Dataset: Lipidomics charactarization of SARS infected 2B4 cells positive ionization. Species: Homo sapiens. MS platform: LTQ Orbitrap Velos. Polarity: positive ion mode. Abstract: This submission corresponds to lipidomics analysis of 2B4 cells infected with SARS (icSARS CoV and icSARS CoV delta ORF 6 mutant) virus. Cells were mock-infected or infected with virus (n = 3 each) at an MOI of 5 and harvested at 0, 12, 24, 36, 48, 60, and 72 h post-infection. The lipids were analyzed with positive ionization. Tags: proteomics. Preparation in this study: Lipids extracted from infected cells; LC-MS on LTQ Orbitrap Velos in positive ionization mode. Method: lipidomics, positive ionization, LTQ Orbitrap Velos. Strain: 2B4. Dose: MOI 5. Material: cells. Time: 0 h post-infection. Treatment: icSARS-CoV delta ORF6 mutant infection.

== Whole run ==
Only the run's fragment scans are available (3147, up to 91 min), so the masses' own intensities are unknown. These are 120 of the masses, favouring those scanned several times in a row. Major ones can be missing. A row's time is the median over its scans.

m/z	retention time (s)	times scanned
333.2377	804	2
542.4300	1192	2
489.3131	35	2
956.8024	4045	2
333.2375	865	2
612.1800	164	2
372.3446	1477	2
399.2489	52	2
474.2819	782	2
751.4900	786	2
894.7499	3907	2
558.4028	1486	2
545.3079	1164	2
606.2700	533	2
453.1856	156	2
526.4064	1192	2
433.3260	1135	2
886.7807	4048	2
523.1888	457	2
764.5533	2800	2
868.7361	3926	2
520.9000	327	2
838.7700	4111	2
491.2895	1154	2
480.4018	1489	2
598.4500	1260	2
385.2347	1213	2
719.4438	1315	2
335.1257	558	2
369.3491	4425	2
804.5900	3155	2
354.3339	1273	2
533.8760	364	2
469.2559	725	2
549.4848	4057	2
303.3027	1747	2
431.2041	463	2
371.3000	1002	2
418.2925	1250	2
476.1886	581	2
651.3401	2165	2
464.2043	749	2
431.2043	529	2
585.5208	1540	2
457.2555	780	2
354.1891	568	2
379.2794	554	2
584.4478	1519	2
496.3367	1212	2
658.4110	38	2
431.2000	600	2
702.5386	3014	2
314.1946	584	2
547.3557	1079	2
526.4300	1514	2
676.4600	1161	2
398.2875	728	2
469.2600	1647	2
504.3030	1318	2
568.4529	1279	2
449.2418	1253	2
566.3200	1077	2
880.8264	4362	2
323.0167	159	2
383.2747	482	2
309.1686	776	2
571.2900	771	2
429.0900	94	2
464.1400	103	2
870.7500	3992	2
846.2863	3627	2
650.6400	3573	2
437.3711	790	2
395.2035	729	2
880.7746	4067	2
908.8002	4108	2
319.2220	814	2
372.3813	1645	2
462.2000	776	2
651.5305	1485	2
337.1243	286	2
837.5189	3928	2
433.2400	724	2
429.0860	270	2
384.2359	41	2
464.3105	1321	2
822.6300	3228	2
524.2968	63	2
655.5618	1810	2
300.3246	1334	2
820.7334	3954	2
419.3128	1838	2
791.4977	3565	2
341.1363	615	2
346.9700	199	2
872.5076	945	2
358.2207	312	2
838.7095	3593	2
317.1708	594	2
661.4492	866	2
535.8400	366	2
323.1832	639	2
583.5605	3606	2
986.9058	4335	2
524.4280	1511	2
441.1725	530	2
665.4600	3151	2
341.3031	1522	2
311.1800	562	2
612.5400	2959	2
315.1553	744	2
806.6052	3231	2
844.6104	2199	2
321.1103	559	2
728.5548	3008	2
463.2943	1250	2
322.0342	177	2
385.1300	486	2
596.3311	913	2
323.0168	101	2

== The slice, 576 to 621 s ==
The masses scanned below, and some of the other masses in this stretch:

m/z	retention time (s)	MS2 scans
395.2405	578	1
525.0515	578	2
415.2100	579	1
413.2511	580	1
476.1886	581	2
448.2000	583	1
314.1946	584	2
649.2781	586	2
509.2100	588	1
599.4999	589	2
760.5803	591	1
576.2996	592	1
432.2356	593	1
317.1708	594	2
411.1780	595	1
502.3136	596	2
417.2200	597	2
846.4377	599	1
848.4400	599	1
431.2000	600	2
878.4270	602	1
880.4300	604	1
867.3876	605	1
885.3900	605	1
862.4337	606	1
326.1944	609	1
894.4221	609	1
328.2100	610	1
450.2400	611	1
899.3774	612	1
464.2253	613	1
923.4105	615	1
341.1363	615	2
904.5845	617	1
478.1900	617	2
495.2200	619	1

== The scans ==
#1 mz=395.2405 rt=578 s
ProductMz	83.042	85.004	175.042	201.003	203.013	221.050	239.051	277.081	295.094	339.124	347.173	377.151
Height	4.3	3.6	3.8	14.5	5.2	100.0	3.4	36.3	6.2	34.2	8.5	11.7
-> Ion formula probably C22H35O6+. Another ion of the same compound would help confirm this. Some main peaks are unassigned, so the spectrum may be mixed.

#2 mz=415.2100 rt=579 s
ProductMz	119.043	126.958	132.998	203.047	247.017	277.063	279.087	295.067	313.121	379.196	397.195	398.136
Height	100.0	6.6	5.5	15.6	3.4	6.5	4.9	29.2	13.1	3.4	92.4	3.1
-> Ion formula probably C24H31O6+. This scan alone may not settle the call. Some main peaks are unassigned, so the spectrum may be mixed.

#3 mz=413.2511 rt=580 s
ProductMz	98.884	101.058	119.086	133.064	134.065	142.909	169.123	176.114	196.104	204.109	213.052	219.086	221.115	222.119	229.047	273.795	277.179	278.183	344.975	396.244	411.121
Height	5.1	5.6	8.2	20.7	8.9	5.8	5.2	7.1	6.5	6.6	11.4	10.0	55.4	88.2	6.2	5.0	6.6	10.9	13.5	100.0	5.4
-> Ion formula probably C22H37O7+. This scan alone may not settle the call. Some main peaks are unassigned, so the spectrum may be mixed.

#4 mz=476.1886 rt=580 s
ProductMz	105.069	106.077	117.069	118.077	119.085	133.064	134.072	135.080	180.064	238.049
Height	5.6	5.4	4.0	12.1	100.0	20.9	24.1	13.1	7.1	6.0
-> Ion formula probably C24H30NO9+. Another ion of the same compound would help confirm this. Estimated probability 0.63.
Fragment ions: 238.049: C14H8NO3+; 180.064: C9H10NO3+; 135.080: C9H11O+; 134.072: C9H10O+•; 133.064: C9H9O+; 119.085: C9H11+; 118.077: C9H10+•; 105.069: C8H9+

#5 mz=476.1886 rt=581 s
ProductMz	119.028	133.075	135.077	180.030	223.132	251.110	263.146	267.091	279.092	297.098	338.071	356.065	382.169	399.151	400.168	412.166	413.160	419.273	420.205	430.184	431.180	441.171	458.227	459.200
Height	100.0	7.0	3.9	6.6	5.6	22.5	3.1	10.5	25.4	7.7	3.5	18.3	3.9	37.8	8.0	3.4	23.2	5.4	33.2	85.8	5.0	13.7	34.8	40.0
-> Neutral losses: CH2O2 to 430.184. By mass alone: 133.075 C8H9N2+.

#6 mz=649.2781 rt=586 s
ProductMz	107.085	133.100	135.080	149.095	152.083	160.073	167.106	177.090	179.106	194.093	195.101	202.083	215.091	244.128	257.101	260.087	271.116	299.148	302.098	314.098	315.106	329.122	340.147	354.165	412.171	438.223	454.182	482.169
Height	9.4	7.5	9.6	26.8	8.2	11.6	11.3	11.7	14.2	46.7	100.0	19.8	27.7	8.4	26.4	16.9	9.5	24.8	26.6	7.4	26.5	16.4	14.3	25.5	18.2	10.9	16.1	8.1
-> By mass alone: 135.080 C9H11O+, 133.100 C10H13+, 107.085 C8H11+. Ranked ion formulas (unconfirmed): C31H46NaO13+, score 0.17.

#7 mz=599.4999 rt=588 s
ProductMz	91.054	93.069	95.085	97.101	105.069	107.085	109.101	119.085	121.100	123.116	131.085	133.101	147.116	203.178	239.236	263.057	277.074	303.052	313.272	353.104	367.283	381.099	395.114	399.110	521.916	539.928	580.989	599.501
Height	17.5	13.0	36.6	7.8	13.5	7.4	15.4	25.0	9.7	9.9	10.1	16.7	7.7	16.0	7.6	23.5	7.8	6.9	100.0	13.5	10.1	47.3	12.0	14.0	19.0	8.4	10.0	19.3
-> Ion C39H67O4+, likely [M+H-H2O]+ of C39H68O5; structure open. Estimated probability 0.78.
Fragment ions: 599.501: C39H67O4+ (precursor); 367.283: C22H39O4+; 313.272: C19H37O3+; 239.236: C16H31O+; 203.178: C15H23+; 147.116: C11H15+; 133.101: C10H13+; 131.085: C10H11+; 123.116: C9H15+; 121.100: C9H13+; 119.085: C9H11+; 109.101: C8H13+; 107.085: C8H11+; 105.069: C8H9+; 97.101: C7H13+; 95.085: C7H11+; 93.069: C7H9+; 91.054: C7H7+

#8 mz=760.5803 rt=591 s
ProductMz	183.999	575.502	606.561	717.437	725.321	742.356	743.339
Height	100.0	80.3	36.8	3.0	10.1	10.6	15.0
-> The ion is C42H83NO8P+. This scan alone may not settle the call. Estimated probability 0.94.
Fragment ions: 575.502: C37H67O4+; 183.999: C3H7NO6P+

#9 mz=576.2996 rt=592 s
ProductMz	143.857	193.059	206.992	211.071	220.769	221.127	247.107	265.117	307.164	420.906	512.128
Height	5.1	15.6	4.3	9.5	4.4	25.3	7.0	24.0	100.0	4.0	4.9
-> Unassigned.

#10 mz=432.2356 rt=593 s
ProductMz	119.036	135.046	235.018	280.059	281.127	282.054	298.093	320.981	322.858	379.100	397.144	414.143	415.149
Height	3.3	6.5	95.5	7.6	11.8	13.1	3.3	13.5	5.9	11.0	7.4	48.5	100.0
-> Ion formula probably C24H34NO6+. This scan alone may not settle the call. Some main peaks are unassigned, so the spectrum may be mixed.

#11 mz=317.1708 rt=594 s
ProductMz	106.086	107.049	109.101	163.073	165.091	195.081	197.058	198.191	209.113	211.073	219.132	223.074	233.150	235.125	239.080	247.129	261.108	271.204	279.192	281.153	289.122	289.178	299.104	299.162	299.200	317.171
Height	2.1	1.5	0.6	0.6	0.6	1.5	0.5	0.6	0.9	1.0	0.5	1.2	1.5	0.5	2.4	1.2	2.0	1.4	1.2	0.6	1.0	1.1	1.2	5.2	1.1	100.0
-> Neutral losses: C4H8 to 261.108. By mass alone: 165.091 C10H13O2+, 109.101 C8H13+, 107.049 C7H7O+, 106.086 C4H12NO2+.

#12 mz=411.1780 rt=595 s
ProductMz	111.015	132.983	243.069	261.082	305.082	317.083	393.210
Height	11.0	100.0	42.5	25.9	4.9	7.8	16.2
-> Ion formula probably C24H27O6+. This scan alone may not settle the call. Some main peaks are unassigned, so the spectrum may be mixed.

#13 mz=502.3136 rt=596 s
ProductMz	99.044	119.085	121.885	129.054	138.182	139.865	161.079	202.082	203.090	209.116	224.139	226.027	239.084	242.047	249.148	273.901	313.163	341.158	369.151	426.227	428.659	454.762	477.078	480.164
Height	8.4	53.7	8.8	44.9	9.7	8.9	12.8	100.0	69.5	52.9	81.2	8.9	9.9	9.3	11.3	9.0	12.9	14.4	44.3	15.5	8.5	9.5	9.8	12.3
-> Ion formula probably C29H44NO6+. Estimated probability 0.61.
Fragment ions: 313.163: C16H25O6+; 249.148: C15H21O3+; 239.084: C19H11+; 224.139: C13H20O3+•; 209.116: C12H17O3+; 203.090: C9H15O5+; 129.054: C6H9O3+; 119.085: C9H11+; 99.044: C5H7O2+

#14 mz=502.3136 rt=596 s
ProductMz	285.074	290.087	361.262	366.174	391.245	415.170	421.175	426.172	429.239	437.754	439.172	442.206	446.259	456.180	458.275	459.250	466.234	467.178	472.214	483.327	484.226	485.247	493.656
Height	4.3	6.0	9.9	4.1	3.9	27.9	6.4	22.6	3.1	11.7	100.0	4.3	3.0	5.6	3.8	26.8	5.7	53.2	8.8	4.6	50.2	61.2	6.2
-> The ion is C29H44NO6+. This scan alone may not settle the call. Some main peaks are unassigned, so the spectrum may be mixed.

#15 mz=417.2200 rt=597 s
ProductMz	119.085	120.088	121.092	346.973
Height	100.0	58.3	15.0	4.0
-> By mass alone: 119.085 C9H11+. Ranked ion formulas (unconfirmed): C19H33N2O8+, score 0.11.

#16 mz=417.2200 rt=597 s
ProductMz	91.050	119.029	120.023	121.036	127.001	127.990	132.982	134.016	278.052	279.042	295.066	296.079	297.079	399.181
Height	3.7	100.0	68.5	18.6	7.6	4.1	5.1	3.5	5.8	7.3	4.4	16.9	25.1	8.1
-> Ion formula probably C23H33N2O3S+. This scan alone may not settle the call. Some main peaks are unassigned, so the spectrum may be mixed.

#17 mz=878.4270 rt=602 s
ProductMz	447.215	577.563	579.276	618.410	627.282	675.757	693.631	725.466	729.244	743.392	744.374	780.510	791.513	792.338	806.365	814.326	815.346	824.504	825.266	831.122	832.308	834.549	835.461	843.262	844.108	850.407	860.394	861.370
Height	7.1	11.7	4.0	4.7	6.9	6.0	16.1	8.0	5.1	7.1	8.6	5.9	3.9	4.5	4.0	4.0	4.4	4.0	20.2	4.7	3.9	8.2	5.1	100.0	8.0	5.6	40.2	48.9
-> Ion formula probably C48H64NO14+. Another ion of the same compound would help confirm this. Some main peaks are unassigned, so the spectrum may be mixed.

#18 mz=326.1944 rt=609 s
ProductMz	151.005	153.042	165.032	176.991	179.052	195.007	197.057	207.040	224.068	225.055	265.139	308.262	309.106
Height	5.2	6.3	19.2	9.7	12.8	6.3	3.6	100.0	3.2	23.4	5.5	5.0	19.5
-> The ion is C17H28NO5+. This scan alone may not settle the call. Some main peaks are unassigned, so the spectrum may be mixed.

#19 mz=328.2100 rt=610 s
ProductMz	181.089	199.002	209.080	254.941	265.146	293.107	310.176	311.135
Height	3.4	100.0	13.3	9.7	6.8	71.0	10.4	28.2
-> Ion formula probably C17H30NO5+. This scan alone may not settle the call. Some main peaks are unassigned, so the spectrum may be mixed.

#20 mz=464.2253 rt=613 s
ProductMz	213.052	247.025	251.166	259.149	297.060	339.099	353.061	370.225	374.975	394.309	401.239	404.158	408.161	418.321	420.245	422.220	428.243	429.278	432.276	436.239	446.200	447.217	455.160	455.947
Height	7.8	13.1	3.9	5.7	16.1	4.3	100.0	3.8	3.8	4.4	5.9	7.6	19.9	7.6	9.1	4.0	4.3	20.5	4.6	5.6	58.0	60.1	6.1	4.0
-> Ion formula probably C24H34NO8+. Another ion of the same compound would help confirm this. Some main peaks are unassigned, so the spectrum may be mixed.

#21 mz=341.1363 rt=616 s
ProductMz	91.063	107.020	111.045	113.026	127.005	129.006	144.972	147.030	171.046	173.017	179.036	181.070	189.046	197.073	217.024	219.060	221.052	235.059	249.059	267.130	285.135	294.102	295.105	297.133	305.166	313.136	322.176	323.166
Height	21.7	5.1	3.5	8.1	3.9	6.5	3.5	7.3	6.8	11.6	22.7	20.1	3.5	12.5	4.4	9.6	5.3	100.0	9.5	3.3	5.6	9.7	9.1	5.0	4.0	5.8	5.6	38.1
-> Ion formula probably C20H21O5+.

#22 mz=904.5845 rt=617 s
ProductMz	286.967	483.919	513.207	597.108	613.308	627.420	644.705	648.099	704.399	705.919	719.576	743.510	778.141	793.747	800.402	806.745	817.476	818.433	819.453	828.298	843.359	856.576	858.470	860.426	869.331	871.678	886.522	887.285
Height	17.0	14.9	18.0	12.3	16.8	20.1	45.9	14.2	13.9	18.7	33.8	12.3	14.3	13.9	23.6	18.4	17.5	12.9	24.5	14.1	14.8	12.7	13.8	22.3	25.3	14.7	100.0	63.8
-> Ion formula probably C47H87NO13P+. This scan alone may not settle the call. Some main peaks are unassigned, so the spectrum may be mixed.

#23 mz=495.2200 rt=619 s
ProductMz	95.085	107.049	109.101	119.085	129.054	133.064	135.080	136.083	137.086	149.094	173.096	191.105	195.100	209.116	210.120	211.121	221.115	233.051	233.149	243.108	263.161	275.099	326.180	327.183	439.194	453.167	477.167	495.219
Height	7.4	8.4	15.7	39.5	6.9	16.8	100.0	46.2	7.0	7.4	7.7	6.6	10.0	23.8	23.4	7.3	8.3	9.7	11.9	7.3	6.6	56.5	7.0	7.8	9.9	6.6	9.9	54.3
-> By mass alone: 119.085 C9H11+, 109.101 C8H13+, 95.085 C7H11+.

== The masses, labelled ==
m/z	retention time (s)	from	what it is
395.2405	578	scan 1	tentatively C22H35O6+ (the spectrum may be mixed)
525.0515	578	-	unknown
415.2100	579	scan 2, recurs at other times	tentatively C24H31O6+ (the spectrum may be mixed) (perhaps background, or a peak's tail)
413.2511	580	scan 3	tentatively C22H37O7+ (the spectrum may be mixed)
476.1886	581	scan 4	tentatively C24H30NO9+
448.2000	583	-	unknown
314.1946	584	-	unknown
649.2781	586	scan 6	unknown
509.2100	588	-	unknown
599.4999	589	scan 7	probably C39H68O5 [M+H-H2O]+
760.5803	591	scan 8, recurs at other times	probably C42H83NO8P+ (perhaps background, or a peak's tail)
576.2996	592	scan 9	unknown
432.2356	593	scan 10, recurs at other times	tentatively C24H34NO6+ (the spectrum may be mixed) (perhaps background, or a peak's tail)
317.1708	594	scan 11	unknown
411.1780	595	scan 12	tentatively C24H27O6+ (the spectrum may be mixed)
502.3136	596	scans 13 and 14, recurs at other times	tentatively C29H44NO6+ (perhaps background, or a peak's tail)
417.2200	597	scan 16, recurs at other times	tentatively C23H33N2O3S+ (the spectrum may be mixed) (perhaps background, or a peak's tail)
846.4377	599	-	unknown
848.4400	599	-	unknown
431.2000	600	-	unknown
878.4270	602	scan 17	tentatively C48H64NO14+ (the spectrum may be mixed)
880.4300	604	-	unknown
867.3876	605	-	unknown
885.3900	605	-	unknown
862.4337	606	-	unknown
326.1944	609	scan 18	probably C17H28NO5+ (the spectrum may be mixed)
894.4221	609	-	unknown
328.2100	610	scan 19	tentatively C17H30NO5+ (the spectrum may be mixed)
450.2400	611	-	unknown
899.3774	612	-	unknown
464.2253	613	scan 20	tentatively C24H34NO8+ (the spectrum may be mixed)
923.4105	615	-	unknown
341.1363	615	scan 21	tentatively C20H21O5+
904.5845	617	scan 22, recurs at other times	tentatively C47H87NO13P+ (the spectrum may be mixed) (perhaps background, or a peak's tail)
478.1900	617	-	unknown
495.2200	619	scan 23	unknown